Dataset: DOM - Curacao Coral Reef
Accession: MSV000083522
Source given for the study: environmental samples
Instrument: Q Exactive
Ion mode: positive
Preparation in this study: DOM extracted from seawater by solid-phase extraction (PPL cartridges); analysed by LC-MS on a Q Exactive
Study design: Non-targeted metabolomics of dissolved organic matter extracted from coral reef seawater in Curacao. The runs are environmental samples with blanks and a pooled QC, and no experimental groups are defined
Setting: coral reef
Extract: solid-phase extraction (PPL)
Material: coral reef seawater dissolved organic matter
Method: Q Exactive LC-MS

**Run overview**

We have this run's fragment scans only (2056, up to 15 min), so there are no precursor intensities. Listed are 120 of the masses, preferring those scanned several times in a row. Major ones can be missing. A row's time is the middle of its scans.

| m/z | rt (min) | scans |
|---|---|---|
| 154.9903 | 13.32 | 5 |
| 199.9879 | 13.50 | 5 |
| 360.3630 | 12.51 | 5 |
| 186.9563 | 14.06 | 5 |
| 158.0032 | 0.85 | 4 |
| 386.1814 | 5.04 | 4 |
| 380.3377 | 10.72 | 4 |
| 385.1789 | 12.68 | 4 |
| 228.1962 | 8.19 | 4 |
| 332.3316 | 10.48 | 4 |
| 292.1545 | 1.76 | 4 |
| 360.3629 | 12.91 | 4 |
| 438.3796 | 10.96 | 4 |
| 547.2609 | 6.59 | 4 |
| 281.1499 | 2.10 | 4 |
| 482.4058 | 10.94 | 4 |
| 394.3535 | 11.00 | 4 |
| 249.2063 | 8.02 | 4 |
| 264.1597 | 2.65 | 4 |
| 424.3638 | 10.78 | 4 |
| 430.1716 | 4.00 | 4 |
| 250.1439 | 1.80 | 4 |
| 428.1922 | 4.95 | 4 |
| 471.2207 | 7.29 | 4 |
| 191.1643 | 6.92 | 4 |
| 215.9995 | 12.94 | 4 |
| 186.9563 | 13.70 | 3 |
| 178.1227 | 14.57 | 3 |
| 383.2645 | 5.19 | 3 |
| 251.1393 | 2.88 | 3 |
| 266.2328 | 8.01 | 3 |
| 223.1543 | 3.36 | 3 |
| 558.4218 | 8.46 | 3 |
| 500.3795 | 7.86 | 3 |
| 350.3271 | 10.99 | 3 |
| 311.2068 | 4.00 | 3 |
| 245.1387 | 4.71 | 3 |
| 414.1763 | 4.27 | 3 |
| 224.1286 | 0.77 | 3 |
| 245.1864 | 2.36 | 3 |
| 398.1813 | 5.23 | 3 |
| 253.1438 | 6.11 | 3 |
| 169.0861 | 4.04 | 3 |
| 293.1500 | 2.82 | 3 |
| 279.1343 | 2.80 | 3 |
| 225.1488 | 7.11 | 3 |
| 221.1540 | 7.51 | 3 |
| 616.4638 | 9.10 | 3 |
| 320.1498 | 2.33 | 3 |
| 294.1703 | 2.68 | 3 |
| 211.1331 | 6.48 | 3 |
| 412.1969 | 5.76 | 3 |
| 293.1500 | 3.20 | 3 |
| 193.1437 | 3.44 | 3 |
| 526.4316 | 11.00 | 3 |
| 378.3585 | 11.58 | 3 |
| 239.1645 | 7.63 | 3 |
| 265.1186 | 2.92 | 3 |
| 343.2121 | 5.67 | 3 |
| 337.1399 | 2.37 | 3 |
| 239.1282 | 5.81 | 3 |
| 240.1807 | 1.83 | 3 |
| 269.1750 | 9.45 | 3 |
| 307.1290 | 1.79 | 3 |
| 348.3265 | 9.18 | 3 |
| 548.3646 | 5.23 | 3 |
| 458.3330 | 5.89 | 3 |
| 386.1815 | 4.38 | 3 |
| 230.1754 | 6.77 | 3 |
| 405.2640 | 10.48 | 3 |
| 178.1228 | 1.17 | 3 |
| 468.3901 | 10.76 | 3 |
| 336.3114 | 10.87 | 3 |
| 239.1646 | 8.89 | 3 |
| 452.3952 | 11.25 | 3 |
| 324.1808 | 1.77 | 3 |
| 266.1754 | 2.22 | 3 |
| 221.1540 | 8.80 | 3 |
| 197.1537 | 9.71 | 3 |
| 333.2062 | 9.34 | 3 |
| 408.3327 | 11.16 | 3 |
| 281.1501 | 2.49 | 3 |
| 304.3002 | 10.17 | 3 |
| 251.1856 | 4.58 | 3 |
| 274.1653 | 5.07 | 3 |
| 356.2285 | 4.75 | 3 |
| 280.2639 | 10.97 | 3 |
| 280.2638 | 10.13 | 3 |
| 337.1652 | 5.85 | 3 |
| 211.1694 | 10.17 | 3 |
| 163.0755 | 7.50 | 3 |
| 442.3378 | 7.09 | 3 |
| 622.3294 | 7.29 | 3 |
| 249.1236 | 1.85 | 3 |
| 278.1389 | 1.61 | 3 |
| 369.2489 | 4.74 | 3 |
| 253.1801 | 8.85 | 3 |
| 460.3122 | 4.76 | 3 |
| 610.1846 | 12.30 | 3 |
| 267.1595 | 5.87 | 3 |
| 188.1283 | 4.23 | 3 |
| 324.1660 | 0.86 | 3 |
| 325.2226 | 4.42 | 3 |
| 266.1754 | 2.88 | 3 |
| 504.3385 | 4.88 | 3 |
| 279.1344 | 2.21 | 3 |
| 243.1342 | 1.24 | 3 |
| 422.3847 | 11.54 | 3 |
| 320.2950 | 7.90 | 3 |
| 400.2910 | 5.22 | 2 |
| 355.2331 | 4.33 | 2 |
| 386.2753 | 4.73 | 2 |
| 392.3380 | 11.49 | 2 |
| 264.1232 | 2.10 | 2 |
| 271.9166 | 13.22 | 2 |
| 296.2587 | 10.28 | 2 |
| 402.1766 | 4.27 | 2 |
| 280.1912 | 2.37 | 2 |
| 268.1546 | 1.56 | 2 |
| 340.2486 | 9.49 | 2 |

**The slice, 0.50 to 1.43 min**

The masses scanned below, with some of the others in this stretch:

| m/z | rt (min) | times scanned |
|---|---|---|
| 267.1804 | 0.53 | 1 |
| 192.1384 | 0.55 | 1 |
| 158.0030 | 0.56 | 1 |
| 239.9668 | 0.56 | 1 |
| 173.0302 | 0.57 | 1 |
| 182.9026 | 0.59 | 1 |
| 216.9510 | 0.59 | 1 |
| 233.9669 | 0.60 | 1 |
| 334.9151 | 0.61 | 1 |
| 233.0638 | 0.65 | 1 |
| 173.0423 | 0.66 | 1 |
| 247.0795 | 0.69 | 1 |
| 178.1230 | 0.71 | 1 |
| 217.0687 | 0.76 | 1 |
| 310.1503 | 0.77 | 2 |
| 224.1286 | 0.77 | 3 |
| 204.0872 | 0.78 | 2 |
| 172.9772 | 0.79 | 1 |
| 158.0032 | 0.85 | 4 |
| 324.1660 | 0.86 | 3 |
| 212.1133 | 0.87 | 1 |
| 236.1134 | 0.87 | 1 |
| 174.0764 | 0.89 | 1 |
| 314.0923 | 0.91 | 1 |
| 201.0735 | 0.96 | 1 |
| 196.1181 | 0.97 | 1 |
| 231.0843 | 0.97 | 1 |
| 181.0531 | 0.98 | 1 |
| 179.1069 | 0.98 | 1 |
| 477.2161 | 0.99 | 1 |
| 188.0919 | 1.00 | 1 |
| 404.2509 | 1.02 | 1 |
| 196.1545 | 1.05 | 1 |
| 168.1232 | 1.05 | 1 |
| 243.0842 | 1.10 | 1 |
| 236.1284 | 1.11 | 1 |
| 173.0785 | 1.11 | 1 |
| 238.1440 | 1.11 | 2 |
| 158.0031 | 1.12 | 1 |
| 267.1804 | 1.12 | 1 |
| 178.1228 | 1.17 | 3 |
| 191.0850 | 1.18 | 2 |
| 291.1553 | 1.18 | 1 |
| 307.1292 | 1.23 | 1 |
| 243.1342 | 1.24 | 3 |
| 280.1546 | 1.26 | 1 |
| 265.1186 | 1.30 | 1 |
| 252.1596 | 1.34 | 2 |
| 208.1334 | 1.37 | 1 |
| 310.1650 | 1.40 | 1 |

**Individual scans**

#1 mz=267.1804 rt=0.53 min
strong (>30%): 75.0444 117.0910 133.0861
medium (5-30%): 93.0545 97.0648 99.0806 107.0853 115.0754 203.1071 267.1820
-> Likely formula C12H26O6 ([M+H]+, ion C12H27O6+). (p = 0.94).
Structure candidates for C12H26O6 [M+H]+, most likely first: 0.09 CC(CO)OCC(C)OCC(C)OCC(O)CO; 0.09 3-[2-[2-(2-hydroxypropoxy)propoxy]propoxy]propane-1,2-diol, CC(O)COC(C)COC(C)COCC(O)CO; 0.04 CC(O)COCC(C)OCC(C)OCC(O)CO (in silico); 0.78 something else
Peaks: 75.0444 C3H7O2+; 93.0545 C3H9O3+; 97.0648 C6H9O+; 99.0806 C6H11O+; 107.0853 C8H11+; 115.0754 C6H11O2+; 117.0910 C6H13O2+; 133.0861 C6H13O3+; 267.1820 C12H27O6+ precursor

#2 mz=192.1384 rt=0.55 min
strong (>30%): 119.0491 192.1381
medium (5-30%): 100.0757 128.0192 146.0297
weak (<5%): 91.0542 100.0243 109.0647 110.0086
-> Composition C12H18NO+; not identified further. (p = 1.00). Likely class: Benzene and substituted derivatives.
Peaks: 100.0757 C5H10NO+ (loss of C7H8); 119.0491 C8H7O+ (loss of C4H11N); 192.1381 C12H18NO+ precursor

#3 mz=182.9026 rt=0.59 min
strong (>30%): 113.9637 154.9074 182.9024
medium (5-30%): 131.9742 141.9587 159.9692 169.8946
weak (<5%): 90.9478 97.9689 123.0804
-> Reads as inorganic or metal-containing ion. (p = 0.80)

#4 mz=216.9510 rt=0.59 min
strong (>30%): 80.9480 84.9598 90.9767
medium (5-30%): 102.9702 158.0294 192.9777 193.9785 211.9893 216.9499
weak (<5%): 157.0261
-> Reads as inorganic or metal-containing ion. (p = 0.80)

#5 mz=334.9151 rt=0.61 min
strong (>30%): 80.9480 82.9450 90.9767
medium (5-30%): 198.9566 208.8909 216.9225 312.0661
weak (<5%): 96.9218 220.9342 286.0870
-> Reads as inorganic or metal-containing ion. (p = 0.80)

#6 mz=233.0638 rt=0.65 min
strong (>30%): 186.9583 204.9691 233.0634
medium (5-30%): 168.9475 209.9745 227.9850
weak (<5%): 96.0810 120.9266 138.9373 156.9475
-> Unassigned.

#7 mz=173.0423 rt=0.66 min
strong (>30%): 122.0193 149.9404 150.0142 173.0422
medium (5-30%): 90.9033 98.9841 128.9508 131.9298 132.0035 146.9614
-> Unassigned.

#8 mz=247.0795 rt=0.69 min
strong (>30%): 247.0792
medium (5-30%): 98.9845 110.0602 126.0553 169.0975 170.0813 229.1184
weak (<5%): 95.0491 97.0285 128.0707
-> By mass alone: 170.0813 C8H12NO3+, 128.0707 C6H10NO2+, 126.0553 C6H8NO2+, 110.0602 C6H8NO+, 97.0285 C5H5O2+, 95.0491 C6H7O+.

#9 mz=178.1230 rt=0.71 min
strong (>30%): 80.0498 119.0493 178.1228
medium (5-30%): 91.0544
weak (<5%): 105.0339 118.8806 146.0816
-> Composition C11H16NO+; not identified further. (p = 0.99).
Peaks: 80.0498 C5H6N+ (loss of C6H10O); 91.0544 C7H7+ (loss of C4H9NO); 119.0493 C8H7O+ (loss of C3H9N); 178.1228 C11H16NO+ precursor

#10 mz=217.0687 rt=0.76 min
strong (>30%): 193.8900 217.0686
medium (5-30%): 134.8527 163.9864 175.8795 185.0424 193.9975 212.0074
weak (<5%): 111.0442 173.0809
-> Ion formula probably C7H14NaO6+. A better scan would help confirm this.

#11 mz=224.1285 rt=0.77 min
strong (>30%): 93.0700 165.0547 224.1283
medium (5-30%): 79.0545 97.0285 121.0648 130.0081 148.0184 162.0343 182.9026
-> Composition C12H18NO3+; not identified further. (p = 0.99).
Peaks: 79.0545 C6H7+; 93.0700 C7H9+; 97.0285 C5H5O2+; 121.0648 C8H9O+; 165.0547 C9H9O3+ (loss of C3H9N); 224.1283 C12H18NO3+ precursor

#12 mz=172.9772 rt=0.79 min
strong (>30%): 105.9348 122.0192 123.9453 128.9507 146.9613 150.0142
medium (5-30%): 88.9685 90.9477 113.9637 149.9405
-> Reads as inorganic or metal-containing ion. (p = 0.80)

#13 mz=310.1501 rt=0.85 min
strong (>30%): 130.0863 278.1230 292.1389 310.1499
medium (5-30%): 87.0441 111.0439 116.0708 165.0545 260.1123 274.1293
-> Composition C12H24NO8+; not identified further. (p = 0.91).
Peaks: 87.0441 C4H7O2+; 111.0439 C6H7O2+; 116.0708 C5H10NO2+; 130.0863 C6H12NO2+; 165.0545 C9H9O3+; 260.1123 C11H18NO6+; 274.1293 C12H20NO6+ (loss of 2 H2O); 278.1230 C11H20NO7+ (loss of CH4O); 292.1389 C12H22NO7+ (loss of H2O); 310.1499 C12H24NO8+ precursor

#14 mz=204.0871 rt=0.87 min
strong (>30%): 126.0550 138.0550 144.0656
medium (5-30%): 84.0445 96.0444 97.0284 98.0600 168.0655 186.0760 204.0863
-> Composition C8H14NO5+; not identified further. (p = 1.00). Likely class: Organooxygen compounds. May be an in-source fragment.
Peaks: 84.0445 C4H6NO+; 96.0444 C5H6NO+; 97.0284 C5H5O2+; 98.0600 C5H8NO+; 126.0550 C6H8NO2+ (loss of C2H6O3); 138.0550 C7H8NO2+; 144.0656 C6H10NO3+ (loss of C2H4O2); 168.0655 C8H10NO3+ (loss of 2 H2O); 186.0760 C8H12NO4+ (loss of H2O); 204.0863 C8H14NO5+ precursor

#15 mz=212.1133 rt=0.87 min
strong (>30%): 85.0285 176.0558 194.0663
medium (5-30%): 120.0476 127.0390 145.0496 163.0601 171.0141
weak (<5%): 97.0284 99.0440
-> Composition C7H18NO6+; not identified further. A better scan would help confirm this. Much of the strong signal is not assigned to this ion.

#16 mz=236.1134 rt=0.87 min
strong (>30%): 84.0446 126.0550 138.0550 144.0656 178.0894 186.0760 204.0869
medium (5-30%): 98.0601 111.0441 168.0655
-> [M+H]+ of C9H17NO6; probably Methyl 2-acetamido-2-deoxy-glucopyranoside, COC1OC(CO)C(O)C(O)C1NC(C)=O or a near isomer. (p = 0.77). Likely class: Organooxygen compounds.
Peaks: 84.0446 C4H6NO+; 98.0601 C5H8NO+; 111.0441 C6H7O2+; 126.0550 C6H8NO2+; 138.0550 C7H8NO2+; 144.0656 C6H10NO3+ (loss of C3H8O3); 168.0655 C8H10NO3+; 186.0760 C8H12NO4+; 204.0869 C8H14NO5+ (loss of CH4O)

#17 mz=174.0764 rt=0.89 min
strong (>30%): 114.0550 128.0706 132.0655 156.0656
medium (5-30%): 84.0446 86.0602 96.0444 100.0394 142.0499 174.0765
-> Likely formula C7H11NO4 ([M+H]+, ion C7H12NO4+). (p = 0.98).
Peaks: 84.0446 C4H6NO+ (loss of C3H6O3); 86.0602 C4H8NO+ (loss of C3H4O3); 96.0444 C5H6NO+ (loss of C2H6O3); 100.0394 C4H6NO2+ (loss of C3H6O2); 114.0550 C5H8NO2+ (loss of C2H4O2); 128.0706 C6H10NO2+ (loss of CH2O2); 132.0655 C5H10NO3+ (loss of C2H2O); 142.0499 C6H8NO3+ (loss of CH4O); 156.0656 C7H10NO3+ (loss of H2O); 174.0765 C7H12NO4+ precursor

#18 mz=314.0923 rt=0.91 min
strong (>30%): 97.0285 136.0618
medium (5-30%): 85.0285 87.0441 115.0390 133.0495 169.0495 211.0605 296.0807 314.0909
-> [M+H]+ of C11H15N5O4S; a weak lead is 5'-Deoxy-5'-(methylsulfinyl)adenosine, C[S+]([O-])CC1OC(n2cnc3c(N)ncnc32)C(O)C1O or something close to it. (p = 0.60).
Structure candidates for C11H15N5O4S [M+H]+, most likely first: 0.11 5'-Deoxy-5'-(methylsulfinyl)adenosine, C[S+]([O-])CC1OC(n2cnc3c(N)ncnc32)C(O)C1O; 0.89 something else
Peaks: 85.0285 C4H5O2+; 87.0441 C4H7O2+; 97.0285 C5H5O2+; 115.0390 C5H7O3+; 133.0495 C5H9O4+; 136.0618 C5H6N5+; 169.0495 C8H9O4+; 211.0605 C11H7N4O+; 296.0807 C11H14N5O3S+ (loss of H2O); 314.0909 C11H16N5O4S+ precursor

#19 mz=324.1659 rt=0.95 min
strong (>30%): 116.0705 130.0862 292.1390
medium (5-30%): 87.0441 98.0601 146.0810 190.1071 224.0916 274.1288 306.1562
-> Composition C13H26NO8+; not identified further. (p = 1.00). Likely class: Organooxygen compounds.
Peaks: 87.0441 C4H7O2+; 98.0601 C5H8NO+; 116.0705 C5H10NO2+; 130.0862 C6H12NO2+; 146.0810 C6H12NO3+; 190.1071 C8H16NO4+; 224.0916 C11H14NO4+; 274.1288 C12H20NO6+; 292.1390 C12H22NO7+ (loss of CH4O)

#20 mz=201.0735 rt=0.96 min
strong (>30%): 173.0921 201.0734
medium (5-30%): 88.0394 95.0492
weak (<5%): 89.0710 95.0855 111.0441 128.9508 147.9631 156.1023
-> Composition C7H14NaO5+; not identified further. This ion alone may not settle the call.

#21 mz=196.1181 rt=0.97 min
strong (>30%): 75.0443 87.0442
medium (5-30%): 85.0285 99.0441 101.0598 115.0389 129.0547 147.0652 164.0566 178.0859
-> Likely formula C7H14O5 ([M+NH4]+, ion C7H18NO5+). (p = 0.95). Likely class: Organooxygen compounds.
Structure candidates for C7H14O5 [M+NH4]+, most likely first: 0.04 2-(dimethoxymethyl)oxolane-3,4-diol, COC(OC)C1OCC(O)C1O; 0.03 5-(hydroxymethyl)-2,4-dimethoxyoxolan-3-ol, COC1OC(CO)C(OC)C1O; 0.03 2-(hydroxymethyl)-4,5-dimethoxyoxolan-3-ol, COC1OC(CO)C(O)C1OC; 0.90 something else
Peaks: 75.0443 C3H7O2+; 85.0285 C4H5O2+; 87.0442 C4H7O2+; 99.0441 C5H7O2+; 101.0598 C5H9O2+; 115.0389 C5H7O3+; 129.0547 C6H9O3+; 147.0652 C6H11O4+

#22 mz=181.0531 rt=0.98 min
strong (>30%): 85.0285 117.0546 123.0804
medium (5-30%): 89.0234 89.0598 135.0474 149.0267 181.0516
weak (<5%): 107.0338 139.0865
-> Likely formula C6H12O4S ([M+H]+, ion C6H13O4S+). (p = 0.88).
Peaks: 85.0285 C4H5O2+; 89.0234 C3H5O3+ (loss of C3H8OS); 89.0598 C4H9O2+ (loss of C2H4O2S); 117.0546 C5H9O3+ (loss of CH4OS); 135.0474 C5H11O2S+ (loss of CH2O2); 149.0267 C5H9O3S+ (loss of CH4O); 181.0516 C6H13O4S+ precursor

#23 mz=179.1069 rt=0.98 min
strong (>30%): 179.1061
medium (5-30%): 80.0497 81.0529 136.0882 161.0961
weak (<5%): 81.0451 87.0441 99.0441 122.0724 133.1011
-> Likely formula C11H14O2 ([M+H]+, ion C11H15O2+). (p = 0.88).
Peaks: 87.0441 C4H7O2+ (loss of C7H8); 99.0441 C5H7O2+ (loss of C6H8); 133.1011 C10H13+ (loss of CH2O2); 136.0882 C9H12O+•; 161.0961 C11H13O+ (loss of H2O); 179.1061 C11H15O2+ precursor

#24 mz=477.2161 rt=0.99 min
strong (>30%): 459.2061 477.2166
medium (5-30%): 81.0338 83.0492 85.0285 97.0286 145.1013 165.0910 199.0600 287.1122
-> Candidate ion formulas, none certain: C22H39O7P2+ 0.27; C22H37O9S+ 0.24. Mass differences fit H2O to 459.2061. By mass alone: 165.0910 C10H13O2+, 145.1013 C11H13+, 97.0286 C5H5O2+, 85.0285 C4H5O2+, 83.0492 C5H7O+, 81.0338 C5H5O+.

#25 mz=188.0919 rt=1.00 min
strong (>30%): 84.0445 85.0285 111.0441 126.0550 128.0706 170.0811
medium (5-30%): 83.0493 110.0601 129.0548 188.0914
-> Composition C8H14NO4+; not identified further. (p = 1.00). Likely class: Organooxygen compounds.
Peaks: 83.0493 C5H7O+; 84.0445 C4H6NO+; 85.0285 C4H5O2+; 110.0601 C6H8NO+ (loss of C2H6O3); 111.0441 C6H7O2+ (loss of C2H7NO2); 126.0550 C6H8NO2+ (loss of C2H6O2); 128.0706 C6H10NO2+ (loss of C2H4O2); 129.0548 C6H9O3+ (loss of C2H5NO); 170.0811 C8H12NO3+ (loss of H2O); 188.0914 C8H14NO4+ precursor

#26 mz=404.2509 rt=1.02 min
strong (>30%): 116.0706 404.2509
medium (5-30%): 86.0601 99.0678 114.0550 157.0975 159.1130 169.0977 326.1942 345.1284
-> Candidate ion formulas, none certain: C17H34N5O6+ 0.82. The first would be C17H33N5O6 as [M+H]+. If C17H34N5O6+: fragments: 169.0977 C8H13N2O2+, 159.1130 C7H15N2O2+, 157.0975 C7H13N2O2+, 116.0706 C5H10NO2+, 114.0550 C5H8NO2+, 86.0601 C4H8NO+.

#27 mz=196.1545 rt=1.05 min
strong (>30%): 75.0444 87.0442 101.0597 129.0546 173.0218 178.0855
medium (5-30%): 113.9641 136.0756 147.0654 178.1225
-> Ion formula probably C8H22NO4+. A better scan would help confirm this.

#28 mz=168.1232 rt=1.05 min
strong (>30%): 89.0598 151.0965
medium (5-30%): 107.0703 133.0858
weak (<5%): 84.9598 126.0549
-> Likely Triethylene glycol, OCCOCCOCCO (C6H14O4, [M+NH4]+). (p = 0.80). Likely class: Organooxygen compounds.
Structure candidates for C6H14O4 [M+NH4]+, most likely first: 0.80 Triethylene glycol, OCCOCCOCCO; 0.20 something else
Peaks: 89.0598 C4H9O2+ (*CCOCCO); 107.0703 C4H11O3+ (*OCCOCCO); 133.0858 C6H13O3+ (loss of H2O + NH3); 151.0965 C6H15O4+ (loss of NH3)

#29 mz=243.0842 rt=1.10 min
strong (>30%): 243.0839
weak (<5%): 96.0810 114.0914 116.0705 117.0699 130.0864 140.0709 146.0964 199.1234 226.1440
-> By mass alone: 140.0709 C7H10NO2+, 117.0699 C9H9+, 96.0810 C6H10N+.

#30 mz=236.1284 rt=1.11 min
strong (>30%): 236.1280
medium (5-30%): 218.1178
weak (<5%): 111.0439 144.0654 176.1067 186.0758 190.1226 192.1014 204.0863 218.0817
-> Composition C13H18NO3+; not identified further. (p = 0.98).
Peaks: 111.0439 C6H7O2+; 144.0654 C6H10NO3+ (loss of C7H8); 176.1067 C11H14NO+ (loss of C2H4O2); 190.1226 C12H16NO+ (loss of CH2O2); 192.1014 C11H14NO2+ (loss of C2H4O); 218.1178 C13H16NO2+ (loss of H2O); 236.1280 C13H18NO3+ precursor

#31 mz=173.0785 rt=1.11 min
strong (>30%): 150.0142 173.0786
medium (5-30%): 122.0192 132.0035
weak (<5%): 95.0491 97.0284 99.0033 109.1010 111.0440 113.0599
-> Comes out with scan 28, and the two masses fit one molecule, C6H14O4, as [M+NH4]+ there and [M+Na]+ here. That would make the ion C6H14NaO4+.

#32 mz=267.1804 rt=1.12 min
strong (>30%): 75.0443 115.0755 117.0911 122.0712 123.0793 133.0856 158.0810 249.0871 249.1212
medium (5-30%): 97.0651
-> By mass alone: 133.0856 C6H13O3+, 122.0712 C6H8N3+, 117.0911 C6H13O2+, 75.0443 C3H7O2+.

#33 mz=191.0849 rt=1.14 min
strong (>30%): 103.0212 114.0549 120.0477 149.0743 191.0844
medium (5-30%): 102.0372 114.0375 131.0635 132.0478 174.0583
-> Likely formula C7H14N2O2S ([M+H]+, ion C7H15N2O2S+). (p = 0.89). Likely class: Carboxylic acids and derivatives.
Structure candidates for C7H14N2O2S [M+H]+, most likely first: 0.38 S-[2-(3-aminopropanoylamino)ethyl] ethanethioate, CC(=O)SCCNC(=O)CCN; 0.04 CC(=O)NCCC(=O)SCCN (in silico); 0.58 something else
Peaks: 102.0372 C4H8NS+ (loss of C3H7NO2); 103.0212 C4H7OS+ (loss of C3H8N2O); 114.0375 C5H8NS+ (loss of C2H7NO2); 114.0549 C5H8NO2+ (loss of C2H7NS); 120.0477 C4H10NOS+ (loss of C3H5NO); 131.0635 C5H11N2S+ (loss of C2H4O2); 132.0478 C5H10NOS+ (loss of C2H5NO); 149.0743 C5H13N2OS+ (loss of C2H2O); 174.0583 C7H12NO2S+ (loss of NH3); 191.0844 C7H15N2O2S+ precursor

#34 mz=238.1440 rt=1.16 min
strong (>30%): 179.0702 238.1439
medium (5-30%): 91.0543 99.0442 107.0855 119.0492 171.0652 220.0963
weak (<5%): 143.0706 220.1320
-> Composition C13H20NO3+; not identified further. (p = 1.00).
Peaks: 91.0543 C7H7+; 99.0442 C5H7O2+; 107.0855 C8H11+; 119.0492 C8H7O+; 143.0706 C7H11O3+ (loss of C6H9N); 179.0702 C10H11O3+ (loss of C3H9N); 238.1439 C13H20NO3+ precursor

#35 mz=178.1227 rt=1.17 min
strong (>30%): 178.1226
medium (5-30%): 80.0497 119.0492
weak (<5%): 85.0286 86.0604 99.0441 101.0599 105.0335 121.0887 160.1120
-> Composition C11H16NO+; not identified further. (p = 0.99).
Peaks: 80.0497 C5H6N+ (loss of C6H10O); 86.0604 C4H8NO+ (loss of C7H8); 105.0335 C7H5O+ (loss of C4H11N); 119.0492 C8H7O+ (loss of C3H9N); 121.0887 C8H11N+•; 160.1120 C11H14N+ (loss of H2O); 178.1226 C11H16NO+ precursor

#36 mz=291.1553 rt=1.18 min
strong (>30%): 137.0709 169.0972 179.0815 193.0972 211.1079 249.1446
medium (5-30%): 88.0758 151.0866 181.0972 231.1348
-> Likely formula C12H22N2O6 ([M+H]+, ion C12H23N2O6+). (p = 0.96).
Peaks: 88.0758 C4H10NO+; 137.0709 C7H9N2O+; 151.0866 C8H11N2O+; 169.0972 C8H13N2O2+; 179.0815 C9H11N2O2+; 181.0972 C9H13N2O2+; 193.0972 C10H13N2O2+; 211.1079 C10H15N2O3+; 231.1348 C10H19N2O4+ (loss of C2H4O2); 249.1446 C10H21N2O5+ (loss of C2H2O)

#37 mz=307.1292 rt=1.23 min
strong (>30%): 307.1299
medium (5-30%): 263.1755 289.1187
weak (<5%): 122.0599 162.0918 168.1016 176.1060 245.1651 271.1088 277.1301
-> Ion formula probably C15H19N2O5+.

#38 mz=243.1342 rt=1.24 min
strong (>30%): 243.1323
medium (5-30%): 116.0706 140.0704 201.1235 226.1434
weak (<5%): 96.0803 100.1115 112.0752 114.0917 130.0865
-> Mass differences fit C2H2O to 201.1235, C5H7NO3 to 114.0917. By mass alone: 140.0704 C7H10NO2+, 130.0865 C6H12NO2+, 116.0706 C5H10NO2+, 114.0917 C6H12NO+.

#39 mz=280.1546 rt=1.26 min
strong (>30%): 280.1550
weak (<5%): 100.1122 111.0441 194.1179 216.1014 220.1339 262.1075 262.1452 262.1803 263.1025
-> Composition C15H22NO4+; not identified further. (p = 0.97).
Peaks: 100.1122 C6H14N+; 111.0441 C6H7O2+; 194.1179 C11H16NO2+ (loss of C4H6O2); 216.1014 C13H14NO2+; 220.1339 C13H18NO2+ (loss of C2H4O2); 280.1550 C15H22NO4+ precursor

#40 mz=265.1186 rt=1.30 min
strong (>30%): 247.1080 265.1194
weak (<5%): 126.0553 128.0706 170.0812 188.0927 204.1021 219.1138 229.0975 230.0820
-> Composition C13H17N2O4+; not identified further. (p = 0.99).
Peaks: 126.0553 C6H8NO2+; 128.0706 C6H10NO2+; 170.0812 C8H12NO3+ (loss of C5H5NO); 188.0927 C8H14NO4+ (loss of C5H3N); 204.1021 C12H14NO2+ (loss of CH3NO2); 219.1138 C12H15N2O2+ (loss of CH2O2); 229.0975 C13H13N2O2+ (loss of 2 H2O); 230.0820 C13H12NO3+ (loss of H2O + NH3); 247.1080 C13H15N2O3+ (loss of H2O); 265.1194 C13H17N2O4+ precursor

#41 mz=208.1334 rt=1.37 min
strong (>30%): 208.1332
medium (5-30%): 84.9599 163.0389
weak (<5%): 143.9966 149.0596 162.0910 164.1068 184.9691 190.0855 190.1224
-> Ion formula probably C12H18NO2+. A better scan would help confirm this.

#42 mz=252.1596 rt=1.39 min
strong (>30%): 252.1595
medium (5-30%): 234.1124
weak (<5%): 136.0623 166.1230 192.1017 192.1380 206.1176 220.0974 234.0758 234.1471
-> Ion formula probably C14H22NO3+.

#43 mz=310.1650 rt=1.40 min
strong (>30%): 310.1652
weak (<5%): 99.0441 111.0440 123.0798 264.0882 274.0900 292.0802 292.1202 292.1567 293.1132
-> Composition C16H24NO5+; not identified further. This ion alone may not settle the call.

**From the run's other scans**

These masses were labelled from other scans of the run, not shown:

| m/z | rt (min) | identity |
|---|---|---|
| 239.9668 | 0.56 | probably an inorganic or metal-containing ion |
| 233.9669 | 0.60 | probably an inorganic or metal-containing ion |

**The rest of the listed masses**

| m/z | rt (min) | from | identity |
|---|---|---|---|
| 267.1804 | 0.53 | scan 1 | probably C12H26O6 [M+H]+ |
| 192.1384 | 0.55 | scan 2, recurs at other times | C12H18NO+ (perhaps background, or a peak's tail) |
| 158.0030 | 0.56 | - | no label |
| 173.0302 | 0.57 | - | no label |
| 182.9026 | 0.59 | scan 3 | probably an inorganic or metal-containing ion |
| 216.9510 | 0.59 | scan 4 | probably an inorganic or metal-containing ion |
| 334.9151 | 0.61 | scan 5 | probably an inorganic or metal-containing ion |
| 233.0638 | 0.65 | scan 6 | no label |
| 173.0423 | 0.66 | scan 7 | no label |
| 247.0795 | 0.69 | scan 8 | no label |
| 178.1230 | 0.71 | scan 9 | C11H16NO+ |
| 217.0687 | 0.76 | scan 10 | tentatively C7H14NaO6+ |
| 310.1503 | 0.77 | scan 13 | C12H24NO8+ |
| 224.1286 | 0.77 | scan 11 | C12H18NO3+ |
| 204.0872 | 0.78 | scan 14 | C8H14NO5+ |
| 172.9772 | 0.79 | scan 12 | probably an inorganic or metal-containing ion |
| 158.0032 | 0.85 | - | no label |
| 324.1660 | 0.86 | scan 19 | C13H26NO8+ |
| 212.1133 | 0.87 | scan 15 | probably C7H18NO6+ (the spectrum may be mixed) |
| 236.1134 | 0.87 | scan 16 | likely Methyl 2-acetamido-2-deoxy-glucopyranoside or an isomer, C9H17NO6 [M+H]+ |
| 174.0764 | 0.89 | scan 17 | probably C7H11NO4 [M+H]+ |
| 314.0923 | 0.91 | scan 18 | tentatively 5'-Deoxy-5'-(methylsulfinyl)adenosine or an isomer, C11H15N5O4S [M+H]+ |
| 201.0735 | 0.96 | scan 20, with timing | probably [M+Na]+ of the molecule that gives 196.1181 (C7H14O5) |
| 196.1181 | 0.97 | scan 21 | probably C7H14O5 [M+NH4]+ |
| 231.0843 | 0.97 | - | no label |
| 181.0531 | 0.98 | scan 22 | probably C6H12O4S [M+H]+ |
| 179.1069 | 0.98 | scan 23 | probably C11H14O2 [M+H]+ |
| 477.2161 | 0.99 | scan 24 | no label |
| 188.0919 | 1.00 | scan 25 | C8H14NO4+ |
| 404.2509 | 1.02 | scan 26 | no label |
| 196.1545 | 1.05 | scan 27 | tentatively C8H22NO4+ |
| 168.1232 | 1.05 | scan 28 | likely Triethylene glycol, C6H14O4 [M+NH4]+, usually a lab contaminant |
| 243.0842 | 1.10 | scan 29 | no label |
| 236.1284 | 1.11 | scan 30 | C13H18NO3+ |
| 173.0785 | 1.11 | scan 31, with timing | probably [M+Na]+ of the molecule that gives 168.1232 (likely Triethylene glycol), usually a lab contaminant |
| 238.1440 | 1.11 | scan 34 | C13H20NO3+ |
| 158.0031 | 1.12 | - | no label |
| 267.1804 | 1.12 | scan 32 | no label |
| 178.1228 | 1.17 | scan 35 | C11H16NO+ |
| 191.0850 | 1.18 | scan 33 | probably C7H14N2O2S [M+H]+ |
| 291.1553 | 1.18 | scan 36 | probably C12H22N2O6 [M+H]+ |
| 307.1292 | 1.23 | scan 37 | tentatively C15H19N2O5+ |
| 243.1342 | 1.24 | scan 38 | no label |
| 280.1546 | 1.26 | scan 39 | C15H22NO4+ |
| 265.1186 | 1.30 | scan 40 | C13H17N2O4+ |
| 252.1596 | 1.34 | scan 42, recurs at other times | tentatively C14H22NO3+ (perhaps background, or a peak's tail) |
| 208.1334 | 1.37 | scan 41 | tentatively C12H18NO2+ |
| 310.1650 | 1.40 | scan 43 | probably C16H24NO5+ |

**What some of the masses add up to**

- At 0.97 min, 2 masses probably come from one molecule, C7H14O5: 196.1181 [M+NH4]+ and 201.0735 [M+Na]+.
- At 1.05 min, 2 masses probably come from one molecule, likely Triethylene glycol (C6H14O4), usually a lab contaminant: 168.1232 [M+NH4]+ and 173.0785 [M+Na]+.